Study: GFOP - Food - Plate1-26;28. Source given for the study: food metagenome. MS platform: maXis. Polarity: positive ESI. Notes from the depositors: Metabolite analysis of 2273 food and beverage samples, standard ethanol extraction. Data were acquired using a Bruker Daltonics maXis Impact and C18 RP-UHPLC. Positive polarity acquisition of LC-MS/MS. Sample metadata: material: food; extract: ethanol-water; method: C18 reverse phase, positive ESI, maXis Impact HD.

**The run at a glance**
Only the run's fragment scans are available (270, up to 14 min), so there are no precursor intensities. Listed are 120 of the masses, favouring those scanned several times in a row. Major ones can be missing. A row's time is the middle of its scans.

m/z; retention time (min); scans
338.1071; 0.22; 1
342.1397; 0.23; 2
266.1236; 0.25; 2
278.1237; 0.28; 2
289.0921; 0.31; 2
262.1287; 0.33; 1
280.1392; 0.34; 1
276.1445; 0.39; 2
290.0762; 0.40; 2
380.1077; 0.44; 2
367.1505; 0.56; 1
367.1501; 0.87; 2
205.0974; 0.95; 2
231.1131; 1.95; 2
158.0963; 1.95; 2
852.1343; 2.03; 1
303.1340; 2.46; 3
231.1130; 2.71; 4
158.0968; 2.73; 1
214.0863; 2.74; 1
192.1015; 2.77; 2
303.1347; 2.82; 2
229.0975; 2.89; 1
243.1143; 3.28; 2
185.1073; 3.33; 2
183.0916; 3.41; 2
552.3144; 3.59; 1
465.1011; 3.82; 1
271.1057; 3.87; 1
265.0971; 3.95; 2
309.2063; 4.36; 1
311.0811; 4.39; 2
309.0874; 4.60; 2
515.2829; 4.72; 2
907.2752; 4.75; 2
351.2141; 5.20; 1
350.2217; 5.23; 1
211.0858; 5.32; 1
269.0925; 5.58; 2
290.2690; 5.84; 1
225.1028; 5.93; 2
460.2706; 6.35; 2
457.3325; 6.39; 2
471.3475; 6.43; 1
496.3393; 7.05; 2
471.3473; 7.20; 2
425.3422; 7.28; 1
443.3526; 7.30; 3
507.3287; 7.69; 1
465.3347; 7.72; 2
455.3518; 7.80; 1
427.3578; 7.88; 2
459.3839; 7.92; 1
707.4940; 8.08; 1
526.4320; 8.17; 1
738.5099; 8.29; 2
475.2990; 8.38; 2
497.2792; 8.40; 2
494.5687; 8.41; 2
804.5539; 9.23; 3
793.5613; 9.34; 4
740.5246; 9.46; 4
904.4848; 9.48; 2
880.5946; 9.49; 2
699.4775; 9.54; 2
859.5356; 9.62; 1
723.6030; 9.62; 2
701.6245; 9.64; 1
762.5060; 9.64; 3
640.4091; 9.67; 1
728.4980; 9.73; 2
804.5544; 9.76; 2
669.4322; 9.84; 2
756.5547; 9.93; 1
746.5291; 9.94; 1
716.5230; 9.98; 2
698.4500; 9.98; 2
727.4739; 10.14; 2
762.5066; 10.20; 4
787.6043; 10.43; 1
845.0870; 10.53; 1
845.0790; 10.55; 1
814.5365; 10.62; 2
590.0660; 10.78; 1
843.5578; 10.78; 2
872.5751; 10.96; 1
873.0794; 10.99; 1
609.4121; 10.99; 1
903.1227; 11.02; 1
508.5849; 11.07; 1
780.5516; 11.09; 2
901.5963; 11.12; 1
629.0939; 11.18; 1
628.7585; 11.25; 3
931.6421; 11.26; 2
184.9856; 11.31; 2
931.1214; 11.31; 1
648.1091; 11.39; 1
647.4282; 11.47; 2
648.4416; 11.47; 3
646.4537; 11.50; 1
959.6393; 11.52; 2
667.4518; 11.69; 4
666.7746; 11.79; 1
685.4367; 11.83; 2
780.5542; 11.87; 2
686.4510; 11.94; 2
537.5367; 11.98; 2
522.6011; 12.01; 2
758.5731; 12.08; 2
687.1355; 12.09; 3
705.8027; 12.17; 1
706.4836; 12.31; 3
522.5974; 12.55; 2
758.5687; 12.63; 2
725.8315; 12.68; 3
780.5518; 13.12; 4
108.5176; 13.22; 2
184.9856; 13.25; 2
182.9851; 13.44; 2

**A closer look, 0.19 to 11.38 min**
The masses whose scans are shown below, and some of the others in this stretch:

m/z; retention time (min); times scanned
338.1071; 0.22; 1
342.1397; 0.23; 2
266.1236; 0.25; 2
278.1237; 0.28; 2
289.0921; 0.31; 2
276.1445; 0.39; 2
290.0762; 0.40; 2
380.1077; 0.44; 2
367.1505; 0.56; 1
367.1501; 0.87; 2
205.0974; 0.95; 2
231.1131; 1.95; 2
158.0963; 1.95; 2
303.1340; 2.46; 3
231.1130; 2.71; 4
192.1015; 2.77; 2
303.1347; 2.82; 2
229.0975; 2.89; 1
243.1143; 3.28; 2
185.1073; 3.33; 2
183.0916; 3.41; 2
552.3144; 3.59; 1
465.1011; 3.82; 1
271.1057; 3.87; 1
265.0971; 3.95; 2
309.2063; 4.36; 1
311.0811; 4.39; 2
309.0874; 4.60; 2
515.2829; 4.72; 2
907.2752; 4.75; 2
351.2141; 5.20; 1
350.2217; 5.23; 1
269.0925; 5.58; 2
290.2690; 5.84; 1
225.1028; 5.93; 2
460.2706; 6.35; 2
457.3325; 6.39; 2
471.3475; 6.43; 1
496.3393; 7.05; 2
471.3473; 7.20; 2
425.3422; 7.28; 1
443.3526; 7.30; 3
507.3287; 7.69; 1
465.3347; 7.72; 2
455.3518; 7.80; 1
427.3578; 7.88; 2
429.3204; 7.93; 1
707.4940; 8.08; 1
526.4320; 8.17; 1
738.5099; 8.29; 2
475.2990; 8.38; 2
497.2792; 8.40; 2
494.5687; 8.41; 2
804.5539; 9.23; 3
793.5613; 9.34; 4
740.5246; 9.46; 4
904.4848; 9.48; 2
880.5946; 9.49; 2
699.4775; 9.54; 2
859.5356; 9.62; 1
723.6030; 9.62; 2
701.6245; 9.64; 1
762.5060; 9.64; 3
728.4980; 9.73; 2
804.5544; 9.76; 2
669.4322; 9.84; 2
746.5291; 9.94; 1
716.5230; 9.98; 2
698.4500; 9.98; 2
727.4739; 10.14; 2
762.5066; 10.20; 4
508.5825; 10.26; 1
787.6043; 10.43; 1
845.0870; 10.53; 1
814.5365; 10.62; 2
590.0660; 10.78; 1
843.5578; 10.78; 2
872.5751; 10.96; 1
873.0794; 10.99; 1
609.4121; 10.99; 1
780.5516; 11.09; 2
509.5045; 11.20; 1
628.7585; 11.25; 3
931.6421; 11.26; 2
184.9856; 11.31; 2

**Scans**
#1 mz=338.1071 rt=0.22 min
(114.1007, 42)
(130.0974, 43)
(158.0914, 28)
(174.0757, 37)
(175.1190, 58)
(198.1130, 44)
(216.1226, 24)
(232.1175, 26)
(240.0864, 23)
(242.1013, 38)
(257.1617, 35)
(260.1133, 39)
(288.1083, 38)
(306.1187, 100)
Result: Candidate ion formulas, none certain: C12H20NO10+ 0.29.

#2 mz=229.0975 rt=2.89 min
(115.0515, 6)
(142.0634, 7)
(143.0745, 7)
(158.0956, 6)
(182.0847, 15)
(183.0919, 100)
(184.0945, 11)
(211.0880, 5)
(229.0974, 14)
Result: Likely CC1=NC(C(=O)O)Cc2c1[nH]c1ccccc21 (C13H12N2O2, [M+H]+).
Annotated peaks: 229.0974 C13H13N2O2+ (precursor) | 183.0919 C12H11N2+ | 182.0847 C12H10N2+• | 158.0956 C11H12N+
Ranked candidates for C13H12N2O2 [M+H]+: CC1=NC(C(=O)O)Cc2c1[nH]c1ccccc21 (0.71) | none of these (0.29)

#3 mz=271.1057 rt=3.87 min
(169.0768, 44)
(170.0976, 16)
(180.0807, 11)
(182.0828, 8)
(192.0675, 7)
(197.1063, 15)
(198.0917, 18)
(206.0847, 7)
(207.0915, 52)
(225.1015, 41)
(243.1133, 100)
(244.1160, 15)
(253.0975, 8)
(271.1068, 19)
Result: Reads as calcium adduct ion (CaC9H19N4O3+).

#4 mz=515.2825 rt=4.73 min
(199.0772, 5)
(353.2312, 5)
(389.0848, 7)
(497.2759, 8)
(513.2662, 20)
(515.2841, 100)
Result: Composition C24H44NaO10+; not identified further. A better scan would help confirm this.

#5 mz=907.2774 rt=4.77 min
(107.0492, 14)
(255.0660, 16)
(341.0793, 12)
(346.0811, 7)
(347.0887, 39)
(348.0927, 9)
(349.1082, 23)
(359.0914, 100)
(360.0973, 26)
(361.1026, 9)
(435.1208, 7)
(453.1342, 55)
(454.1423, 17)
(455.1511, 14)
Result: Ion C56H43O12+, likely [M+H]+ of C56H42O12; structure open. Likely class: 2-arylbenzofuran flavonoids.
Annotated peaks: 455.1511 C28H23O6+ | 454.1423 C28H22O6+• | 453.1342 C28H21O6+ | 435.1208 C28H19O5+ | 359.0914 C22H15O5+ | 349.1082 C21H17O5+ | 347.0887 C21H15O5+ | 341.0793 C22H13O4+ | 255.0660 C15H11O4+ | 107.0492 C7H7O+
Ranked candidates for C56H42O12 [M+H]+: Hopeaphenol, Oc1ccc(C2Oc3cc(O)cc4c3C2c2cc(O)cc(O)c2C(c2ccc(O)cc2)C4C2c3cc(O)cc4c3C(c3cc(O)cc(O)c3C2c2ccc(O)cc2)C(c2ccc(O)cc2)O4)cc1 (0.23) | Oc1ccc(C2Oc3cc(O)cc(C=Cc4ccc(OC5c6cc(O)cc7c6C(c6cc(O)cc(O)c6C5c5ccc(O)cc5)C(c5ccc(O)cc5)O7)cc4)c3C2c2cc(O)cc(O)c2)cc1 (0.11) | Oc1ccc(C2Oc3cc(O)cc4c3C2c2cc(O)cc(O)c2C(c2ccc(O)cc2)C4c2cc(C=C3c4cc(O)cc(O)c4C(c4cc(O)cc(O)c4)C3c3ccc(O)cc3)ccc2O)cc1 (0.05) | Oc1ccc(C2Oc3cc(O)c4c5c3C2c2cc(O)cc(O)c2C(c2ccc(O)cc2)C5c2c(O)cc(O)c3c2C(C4c2ccc(O)cc2)C(c2cc(O)cc(O)c2)C3c2ccc(O)cc2)cc1 (0.05) | Oc1ccc(C2Oc3cc(O)cc4c3C2c2cc(O)cc(O)c2C(c2ccc(O)cc2)C4c2cc(C3c4c(O)cc(O)cc4C4c5c(O)cc(O)cc5C3C4c3ccc(O)cc3)ccc2O)cc1 (0.05) | none of these (0.51)

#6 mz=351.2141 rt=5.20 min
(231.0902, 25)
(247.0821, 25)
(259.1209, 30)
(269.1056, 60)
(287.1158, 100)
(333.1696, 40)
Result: Best ion formula, uncertain: C18H32NaO5+. A better scan would help confirm this. Much of the strong signal is not assigned to this ion.

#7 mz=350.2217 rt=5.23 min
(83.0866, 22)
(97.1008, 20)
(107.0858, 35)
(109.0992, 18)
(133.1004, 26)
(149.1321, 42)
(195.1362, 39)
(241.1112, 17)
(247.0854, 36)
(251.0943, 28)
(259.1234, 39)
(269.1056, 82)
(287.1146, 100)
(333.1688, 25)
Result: By mass alone: 149.1321 C11H17+, 133.1004 C10H13+, 107.0858 C8H11+, 97.1008 C7H13+.

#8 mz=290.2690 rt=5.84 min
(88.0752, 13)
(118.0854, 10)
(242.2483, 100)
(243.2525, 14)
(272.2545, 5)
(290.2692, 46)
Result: Ion C16H36NO3+, likely [M+H]+ of C16H35NO3; structure open. Likely class: Organonitrogen compounds.
Annotated peaks: 290.2692 C16H36NO3+ (precursor) | 242.2483 C15H32NO+ | 118.0854 C5H12NO2+ | 88.0752 C4H10NO+
Ranked candidates for C16H35NO3 [M+H]+: N,N-bis(2-hydroxyethyl)dodecan-1-amine oxide, CCCCCCCCCCCC[N+]([O-])(CCO)CCO (0.46) | none of these (0.54)

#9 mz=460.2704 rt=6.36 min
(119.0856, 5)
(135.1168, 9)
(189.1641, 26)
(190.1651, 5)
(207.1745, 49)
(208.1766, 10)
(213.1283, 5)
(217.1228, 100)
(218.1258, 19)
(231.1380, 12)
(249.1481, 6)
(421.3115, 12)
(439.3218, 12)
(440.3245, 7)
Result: Best ion formula, uncertain: C26H38NO6+.
Annotated peaks: 249.1481 C15H21O3+ | 231.1380 C15H19O2+ | 217.1228 C14H17O2+ | 213.1283 C15H17O+ | 207.1745 C14H23O+ | 189.1641 C14H21+ | 135.1168 C10H15+ | 119.0856 C9H11+

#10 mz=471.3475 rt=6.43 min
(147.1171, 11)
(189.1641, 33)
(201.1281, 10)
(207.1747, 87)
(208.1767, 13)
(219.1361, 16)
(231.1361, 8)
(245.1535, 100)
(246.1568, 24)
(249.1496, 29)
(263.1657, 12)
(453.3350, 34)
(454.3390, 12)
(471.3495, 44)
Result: Ion C30H47O4+, likely [M+H]+ of C30H46O4; structure open. Likely class: Prenol lipids.
Annotated peaks: 471.3495 C30H47O4+ (precursor) | 453.3350 C30H45O3+ | 263.1657 C16H23O3+ | 249.1496 C15H21O3+ | 245.1535 C16H21O2+ | 207.1747 C14H23O+ | 201.1281 C14H17O+ | 189.1641 C14H21+ | 147.1171 C11H15+

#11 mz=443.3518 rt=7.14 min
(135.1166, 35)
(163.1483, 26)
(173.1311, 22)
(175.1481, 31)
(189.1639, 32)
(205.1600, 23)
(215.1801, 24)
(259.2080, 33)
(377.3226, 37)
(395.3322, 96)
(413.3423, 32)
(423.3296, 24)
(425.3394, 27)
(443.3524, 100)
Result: Ion C29H47O3+, likely [M+H]+ of C29H46O3; structure open.
Annotated peaks: 443.3524 C29H47O3+ (precursor) | 425.3394 C29H45O2+ | 413.3423 C28H45O2+ | 395.3322 C28H43O+ | 215.1801 C16H23+ | 189.1639 C14H21+ | 175.1481 C13H19+ | 163.1483 C12H19+ | 135.1166 C10H15+

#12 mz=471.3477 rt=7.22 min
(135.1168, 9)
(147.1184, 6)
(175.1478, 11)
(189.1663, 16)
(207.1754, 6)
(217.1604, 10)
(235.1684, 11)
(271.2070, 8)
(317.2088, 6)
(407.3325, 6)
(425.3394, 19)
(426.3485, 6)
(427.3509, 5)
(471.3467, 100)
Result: Likely enoxolone, CC1(C(=O)O)CCC2(C)CCC3(C)C(=CC(=O)C4C5(C)CCC(O)C(C)(C)C5CCC43C)C2C1 (C30H46O4, [M+H]+). Likely class: Prenol lipids.
Annotated peaks: 471.3467 C30H47O4+ (precursor) | 426.3485 C29H46O2+• | 425.3394 C29H45O2+ | 407.3325 C29H43O+ | 317.2088 C20H29O3+ | 271.2070 C19H27O+ | 235.1684 C15H23O2+ | 207.1754 C14H23O+ | 175.1478 C13H19+ | 135.1168 C10H15+
Ranked candidates for C30H46O4 [M+H]+: enoxolone, CC1(C(=O)O)CCC2(C)CCC3(C)C(=CC(=O)C4C5(C)CCC(O)C(C)(C)C5CCC43C)C2C1 (0.82) | none of these (0.18)

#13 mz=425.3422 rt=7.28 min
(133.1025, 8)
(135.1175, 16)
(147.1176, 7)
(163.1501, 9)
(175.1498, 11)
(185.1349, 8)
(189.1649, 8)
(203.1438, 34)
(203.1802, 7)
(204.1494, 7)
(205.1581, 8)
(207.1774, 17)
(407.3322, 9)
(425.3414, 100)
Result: Comes out with scan 11, and together they fit one molecule, C29H46O3, as [M+H]+ there and [M+H-H2O]+ here. The ion is then C29H45O2+.
Annotated peaks: 425.3414 C29H45O2+ (precursor) | 407.3322 C29H43O+ | 205.1581 C14H21O+ | 203.1802 C15H23+ | 203.1438 C14H19O+ | 147.1176 C11H15+ | 135.1175 C10H15+
Ranked candidates: CC1(C)C=C2C3=CCC4C5(C)CCC(O)C(C)(C)C5CCC4(C)C3(C)CC(=O)C2CC1 as [M+H]+ (0.19) | Clerodolone, C=C(C)C1(O)CCC2CCC3(C)C(C(=O)CC4C5(C)CCC(O)C(C)(C)C5CCC43C)C21 as [M+H-H2O]+ (0.08) | none of these (0.73)

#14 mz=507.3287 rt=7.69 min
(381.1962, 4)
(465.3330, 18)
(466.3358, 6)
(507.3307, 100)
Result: Best ion formula, uncertain: C27H48NaO7+. A better scan would help confirm this.

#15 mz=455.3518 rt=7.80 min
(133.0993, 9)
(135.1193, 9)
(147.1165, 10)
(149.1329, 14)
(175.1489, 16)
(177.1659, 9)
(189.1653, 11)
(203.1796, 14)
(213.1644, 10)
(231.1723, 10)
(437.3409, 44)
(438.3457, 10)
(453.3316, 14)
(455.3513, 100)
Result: Ion C30H47O3+, likely [M+H]+ of C30H46O3; structure open.
Annotated peaks: 455.3513 C30H47O3+ (precursor) | 437.3409 C30H45O2+ | 213.1644 C16H21+ | 203.1796 C15H23+ | 175.1489 C13H19+ | 149.1329 C11H17+ | 147.1165 C11H15+
Ranked candidates for C30H46O3 [M+H]+: Betulonic acid, C=C(C)C1CCC2(C(=O)O)CCC3(C)C(CCC4C5(C)CCC(=O)C(C)(C)C5CCC43C)C12 (0.10) | none of these (0.90)

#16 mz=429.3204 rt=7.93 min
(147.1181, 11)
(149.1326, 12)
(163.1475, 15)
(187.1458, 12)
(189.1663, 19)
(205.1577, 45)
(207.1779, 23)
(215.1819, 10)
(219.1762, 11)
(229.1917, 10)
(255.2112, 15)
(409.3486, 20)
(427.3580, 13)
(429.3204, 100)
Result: By mass alone: 163.1475 C12H19+, 149.1326 C11H17+.

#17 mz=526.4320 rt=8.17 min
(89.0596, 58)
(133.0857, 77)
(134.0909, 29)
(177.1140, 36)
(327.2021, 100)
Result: Best ion formula, uncertain: C27H60NO8+. Likely class: Organooxygen compounds.
Annotated peaks: 327.2021 C14H31O8+

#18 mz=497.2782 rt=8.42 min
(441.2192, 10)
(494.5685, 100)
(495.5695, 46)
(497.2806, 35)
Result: Composition C28H43NaO4P+; not identified further. This ion alone may not settle the call. Much of the strong signal is not assigned to this ion.

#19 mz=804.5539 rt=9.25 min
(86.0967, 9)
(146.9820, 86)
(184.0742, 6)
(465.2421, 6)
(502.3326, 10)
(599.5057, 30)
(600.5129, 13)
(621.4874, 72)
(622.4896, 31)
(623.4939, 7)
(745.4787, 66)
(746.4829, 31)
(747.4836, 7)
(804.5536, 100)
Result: A weak lead: PC 36:4, C44H80NO8P, [M+Na]+.
Annotated peaks: 745.4787 C41H71NaO8P+ | 465.2421 C25H38O6P+ | 146.9820 C2H5NaO4P+ | 86.0967 C5H12N+

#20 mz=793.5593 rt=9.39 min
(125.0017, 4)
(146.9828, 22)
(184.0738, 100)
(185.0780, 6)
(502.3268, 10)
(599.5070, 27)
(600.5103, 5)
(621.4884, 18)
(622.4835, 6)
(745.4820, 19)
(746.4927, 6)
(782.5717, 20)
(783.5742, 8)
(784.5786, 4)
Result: Best ion formula, uncertain: C45H79NO8P+. The selected precursor is its M+1 isotope peak.

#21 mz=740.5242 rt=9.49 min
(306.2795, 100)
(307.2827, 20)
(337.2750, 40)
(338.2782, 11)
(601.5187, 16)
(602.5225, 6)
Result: [M+H]+ of C41H74NO8P; probably LNAPE 18:2/N-18:2, CCCCCC=CCC=CCCCCCCCC(=O)NCCOP(=O)(O)OCC(O)COC(=O)CCCCCCCC=CCC=CCCCCC or a near isomer. Likely class: Glycerophospholipids.
Annotated peaks: 601.5187 C39H69O4+ | 337.2750 C21H37O3+ | 306.2795 C20H36NO+

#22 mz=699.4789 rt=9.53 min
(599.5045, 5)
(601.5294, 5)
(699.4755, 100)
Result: Best ion formula, uncertain: C39H70O8P+. The selected precursor is its M+2 isotope peak.

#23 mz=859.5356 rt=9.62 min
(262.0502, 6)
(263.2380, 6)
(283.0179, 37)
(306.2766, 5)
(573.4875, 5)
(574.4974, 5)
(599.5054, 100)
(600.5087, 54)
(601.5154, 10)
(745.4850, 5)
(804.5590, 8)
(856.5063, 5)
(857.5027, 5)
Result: A weak lead: PI 36:4, C45H79O13P, [M+H]+.
Annotated peaks: 601.5154 C39H69O4+ | 600.5087 C39H68O4+• | 599.5054 C39H67O4+ | 573.4875 C37H65O4+ | 263.2380 C18H31O+

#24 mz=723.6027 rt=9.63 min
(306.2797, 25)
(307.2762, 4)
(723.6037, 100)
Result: Best ion formula, uncertain: C46H79N2O4+. A better scan would help confirm this.
Annotated peaks: 723.6037 C46H79N2O4+ (precursor) | 307.2762 C19H35N2O+ | 306.2797 C20H36NO+

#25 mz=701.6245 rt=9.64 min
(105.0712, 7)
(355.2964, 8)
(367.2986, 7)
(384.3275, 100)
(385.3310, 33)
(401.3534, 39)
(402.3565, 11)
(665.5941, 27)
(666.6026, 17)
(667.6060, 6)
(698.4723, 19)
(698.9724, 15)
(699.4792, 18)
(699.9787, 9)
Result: Best ion formula, uncertain: C44H81N2O4+. A better scan would help confirm this.
Annotated peaks: 666.6026 C44H78N2O2+• | 665.5941 C44H77N2O2+ | 401.3534 C26H45N2O+ | 384.3275 C26H42NO+ | 367.2986 C26H39O+ | 355.2964 C20H39N2O3+
Ranked candidates for C44H80N2O4 [M+H]+: CCCCCCC(O)CCCCCCCCCCC(=O)NCc1cccc(CNC(=O)CCCCCCCCCCC(O)CCCCCC)c1 (0.09) | CCCCCCC(O)CCCCCCCCCCC(=O)NCc1ccc(CNC(=O)CCCCCCCCCCC(O)CCCCCC)cc1 (0.04) | none of these (0.87)

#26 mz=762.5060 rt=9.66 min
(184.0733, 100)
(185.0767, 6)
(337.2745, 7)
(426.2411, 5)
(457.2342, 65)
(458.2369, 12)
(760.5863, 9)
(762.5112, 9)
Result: Composition C41H74NNaO8P+; not identified further. Likely class: Glycerophospholipids.
Annotated peaks: 762.5112 C41H74NNaO8P+ (precursor) | 426.2411 C22H37NO5P+ | 337.2745 C21H37O3+

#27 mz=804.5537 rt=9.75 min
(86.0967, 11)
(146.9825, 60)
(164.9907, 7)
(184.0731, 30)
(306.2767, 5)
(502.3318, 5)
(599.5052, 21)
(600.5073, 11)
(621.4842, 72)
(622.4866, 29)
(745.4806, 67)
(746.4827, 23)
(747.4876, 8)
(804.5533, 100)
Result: A weak lead: PC 36:4, C44H80NO8P, [M+Na]+.
Annotated peaks: 804.5533 C44H80NNaO8P+ (precursor) | 745.4806 C41H71NaO8P+ | 599.5052 C39H67O4+ | 306.2767 C18H37NNaO+ | 146.9825 C2H5NaO4P+ | 86.0967 C5H12N+

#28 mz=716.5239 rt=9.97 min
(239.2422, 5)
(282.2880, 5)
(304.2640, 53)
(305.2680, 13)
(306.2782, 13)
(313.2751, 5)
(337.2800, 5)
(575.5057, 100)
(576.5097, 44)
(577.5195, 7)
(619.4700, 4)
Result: PE 34:2, C39H74NO8P, [M+H]+; phosphatidylethanolamine by its class-specific fragments.
Annotated peaks: 619.4700 C34H68O7P+ | 577.5195 C37H69O4+ | 575.5057 C37H67O4+ | 313.2751 C19H37O3+ | 306.2782 C20H36NO+ | 304.2640 C20H34NO+

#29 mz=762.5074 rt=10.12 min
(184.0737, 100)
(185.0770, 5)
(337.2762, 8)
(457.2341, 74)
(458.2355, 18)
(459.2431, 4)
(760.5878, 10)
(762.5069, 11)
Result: Composition C41H74NNaO8P+; not identified further. Likely class: Glycerophospholipids.

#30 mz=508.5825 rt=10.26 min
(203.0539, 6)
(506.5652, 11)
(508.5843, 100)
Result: Composition C35H74N+; not identified further.

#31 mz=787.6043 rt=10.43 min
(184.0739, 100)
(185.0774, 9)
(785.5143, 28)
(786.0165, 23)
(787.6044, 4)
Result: Best ion formula, uncertain: C44H85NO8P+. The selected precursor is its M+1 isotope peak.

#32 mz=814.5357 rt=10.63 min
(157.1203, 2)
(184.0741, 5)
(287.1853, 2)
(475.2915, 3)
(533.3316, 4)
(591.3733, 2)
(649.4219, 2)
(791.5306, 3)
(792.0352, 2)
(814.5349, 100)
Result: Best ion formula, uncertain: C47H77NO8P+. A better scan would help confirm this.

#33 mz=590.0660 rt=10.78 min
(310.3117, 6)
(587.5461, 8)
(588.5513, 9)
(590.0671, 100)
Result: Likely inorganic or metal-containing ion. A better scan would help confirm this.

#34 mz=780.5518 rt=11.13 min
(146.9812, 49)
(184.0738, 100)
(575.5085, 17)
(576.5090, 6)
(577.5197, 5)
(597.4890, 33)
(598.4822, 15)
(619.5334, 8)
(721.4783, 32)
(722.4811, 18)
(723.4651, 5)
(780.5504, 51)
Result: Best ion formula, uncertain: C42H80NNaO8P+.
Annotated peaks: 780.5504 C42H80NNaO8P+ (precursor) | 722.4811 C39H72NaO8P+• | 721.4783 C39H71NaO8P+ | 146.9812 C2H5NaO4P+

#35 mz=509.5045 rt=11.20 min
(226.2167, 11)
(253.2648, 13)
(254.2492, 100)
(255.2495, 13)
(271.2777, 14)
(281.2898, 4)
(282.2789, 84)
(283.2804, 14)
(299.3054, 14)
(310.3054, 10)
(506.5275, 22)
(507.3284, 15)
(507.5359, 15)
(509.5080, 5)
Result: [M+H]+ of C32H64N2O2; a weak lead is N-[2-(tetradecanoylamino)ethyl]hexadecanamide, CCCCCCCCCCCCCCCC(=O)NCCNC(=O)CCCCCCCCCCCCC or something close to it. A better scan would help confirm this.
Annotated peaks: 509.5080 C32H65N2O2+ (precursor) | 299.3054 C18H39N2O+ | 282.2789 C18H36NO+ | 254.2492 C16H32NO+ | 253.2648 C16H33N2+ | 226.2167 C14H28NO+

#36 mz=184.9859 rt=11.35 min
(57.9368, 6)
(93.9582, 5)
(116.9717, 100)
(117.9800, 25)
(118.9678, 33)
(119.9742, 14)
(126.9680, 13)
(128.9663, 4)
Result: Likely inorganic or metal-containing ion.

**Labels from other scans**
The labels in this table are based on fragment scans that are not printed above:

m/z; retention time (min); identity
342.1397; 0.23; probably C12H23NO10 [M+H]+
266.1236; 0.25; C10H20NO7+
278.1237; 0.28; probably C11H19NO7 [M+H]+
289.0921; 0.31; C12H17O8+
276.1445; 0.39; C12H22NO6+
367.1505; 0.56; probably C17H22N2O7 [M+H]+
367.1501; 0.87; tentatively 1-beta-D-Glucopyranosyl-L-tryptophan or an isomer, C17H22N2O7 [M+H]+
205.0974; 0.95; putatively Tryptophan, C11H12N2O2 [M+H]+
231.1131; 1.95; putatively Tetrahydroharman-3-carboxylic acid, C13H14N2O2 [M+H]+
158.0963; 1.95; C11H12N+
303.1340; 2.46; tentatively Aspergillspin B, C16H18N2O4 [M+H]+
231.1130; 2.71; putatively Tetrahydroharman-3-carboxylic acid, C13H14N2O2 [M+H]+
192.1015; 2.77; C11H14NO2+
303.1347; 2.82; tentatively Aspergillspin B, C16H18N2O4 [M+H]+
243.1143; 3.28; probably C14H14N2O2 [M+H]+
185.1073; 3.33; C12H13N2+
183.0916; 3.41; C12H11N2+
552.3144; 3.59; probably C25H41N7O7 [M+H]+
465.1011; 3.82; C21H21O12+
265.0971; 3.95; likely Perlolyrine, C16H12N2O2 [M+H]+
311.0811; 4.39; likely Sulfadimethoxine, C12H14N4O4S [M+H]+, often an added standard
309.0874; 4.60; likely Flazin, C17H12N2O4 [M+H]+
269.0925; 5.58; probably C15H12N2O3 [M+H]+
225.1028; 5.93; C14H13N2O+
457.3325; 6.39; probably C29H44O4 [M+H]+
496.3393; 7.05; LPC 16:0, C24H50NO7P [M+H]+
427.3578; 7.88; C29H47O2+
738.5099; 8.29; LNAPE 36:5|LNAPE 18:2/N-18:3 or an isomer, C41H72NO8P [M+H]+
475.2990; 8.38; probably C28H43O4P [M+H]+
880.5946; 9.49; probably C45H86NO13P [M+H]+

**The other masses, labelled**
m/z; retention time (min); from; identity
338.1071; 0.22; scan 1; no label
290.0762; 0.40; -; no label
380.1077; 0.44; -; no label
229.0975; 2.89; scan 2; likely CC1=NC(C(=O)O)Cc2c1[nH]c1ccccc21, C13H12N2O2 [M+H]+
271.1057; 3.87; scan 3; probably a calcium adduct ion
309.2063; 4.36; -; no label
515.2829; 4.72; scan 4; probably C24H44NaO10+
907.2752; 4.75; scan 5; probably C56H42O12 [M+H]+
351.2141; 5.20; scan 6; tentatively C18H32NaO5+ (the spectrum may be mixed)
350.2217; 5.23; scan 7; no label
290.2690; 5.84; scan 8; probably C16H35NO3 [M+H]+
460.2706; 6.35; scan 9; tentatively C26H38NO6+
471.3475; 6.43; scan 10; probably C30H46O4 [M+H]+
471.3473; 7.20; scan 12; likely enoxolone, C30H46O4 [M+H]+
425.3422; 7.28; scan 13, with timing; probably [M+H-H2O]+ of the molecule that gives 443.3526 (C29H46O3)
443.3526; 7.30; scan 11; probably C29H46O3 [M+H]+
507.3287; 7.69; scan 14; tentatively C27H48NaO7+
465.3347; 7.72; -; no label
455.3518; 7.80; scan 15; probably C30H46O3 [M+H]+
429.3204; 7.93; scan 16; no label
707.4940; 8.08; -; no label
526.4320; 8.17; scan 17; tentatively C27H60NO8+
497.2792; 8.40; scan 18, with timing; probably [M+Na]+ of the molecule that gives 475.2990 (C28H43O4P)
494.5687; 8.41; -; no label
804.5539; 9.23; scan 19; tentatively PC 36:4, C44H80NO8P [M+Na]+
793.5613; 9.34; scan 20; perhaps an isotope peak of C45H79NO8P+
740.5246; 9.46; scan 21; likely LNAPE 18:2/N-18:2 or an isomer, C41H74NO8P [M+H]+
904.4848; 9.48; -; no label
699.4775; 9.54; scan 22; perhaps an isotope peak of C39H70O8P+
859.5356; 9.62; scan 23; tentatively PI 36:4, C45H79O13P [M+H]+
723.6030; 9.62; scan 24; tentatively C46H79N2O4+
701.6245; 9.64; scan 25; tentatively C44H81N2O4+
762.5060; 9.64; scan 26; C41H74NNaO8P+
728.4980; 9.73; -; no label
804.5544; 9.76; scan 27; tentatively PC 36:4, C44H80NO8P [M+Na]+
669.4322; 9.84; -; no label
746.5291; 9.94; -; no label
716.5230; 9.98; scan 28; PE 34:2, C39H74NO8P [M+H]+
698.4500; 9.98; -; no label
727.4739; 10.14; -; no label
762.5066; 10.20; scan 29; C41H74NNaO8P+
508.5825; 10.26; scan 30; probably C35H74N+
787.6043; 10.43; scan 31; perhaps an isotope peak of C44H85NO8P+
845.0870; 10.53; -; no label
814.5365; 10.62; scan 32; tentatively C47H77NO8P+
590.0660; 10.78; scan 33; probably an inorganic or metal-containing ion
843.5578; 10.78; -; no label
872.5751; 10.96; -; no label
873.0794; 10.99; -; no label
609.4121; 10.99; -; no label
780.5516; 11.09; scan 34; tentatively C42H80NNaO8P+
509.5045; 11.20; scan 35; tentatively N-[2-(tetradecanoylamino)ethyl]hexadecanamide or an isomer, C32H64N2O2 [M+H]+, usually a lab contaminant
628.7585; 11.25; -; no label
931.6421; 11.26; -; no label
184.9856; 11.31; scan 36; probably an inorganic or metal-containing ion

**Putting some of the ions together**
- At 7.30 min, 2 masses probably come from one molecule, C29H46O3: 443.3526 [M+H]+ and 425.3422 [M+H-H2O]+.
- At 8.38 min, 2 masses probably come from one molecule, C28H43O4P: 475.2990 [M+H]+ and 497.2792 [M+Na]+.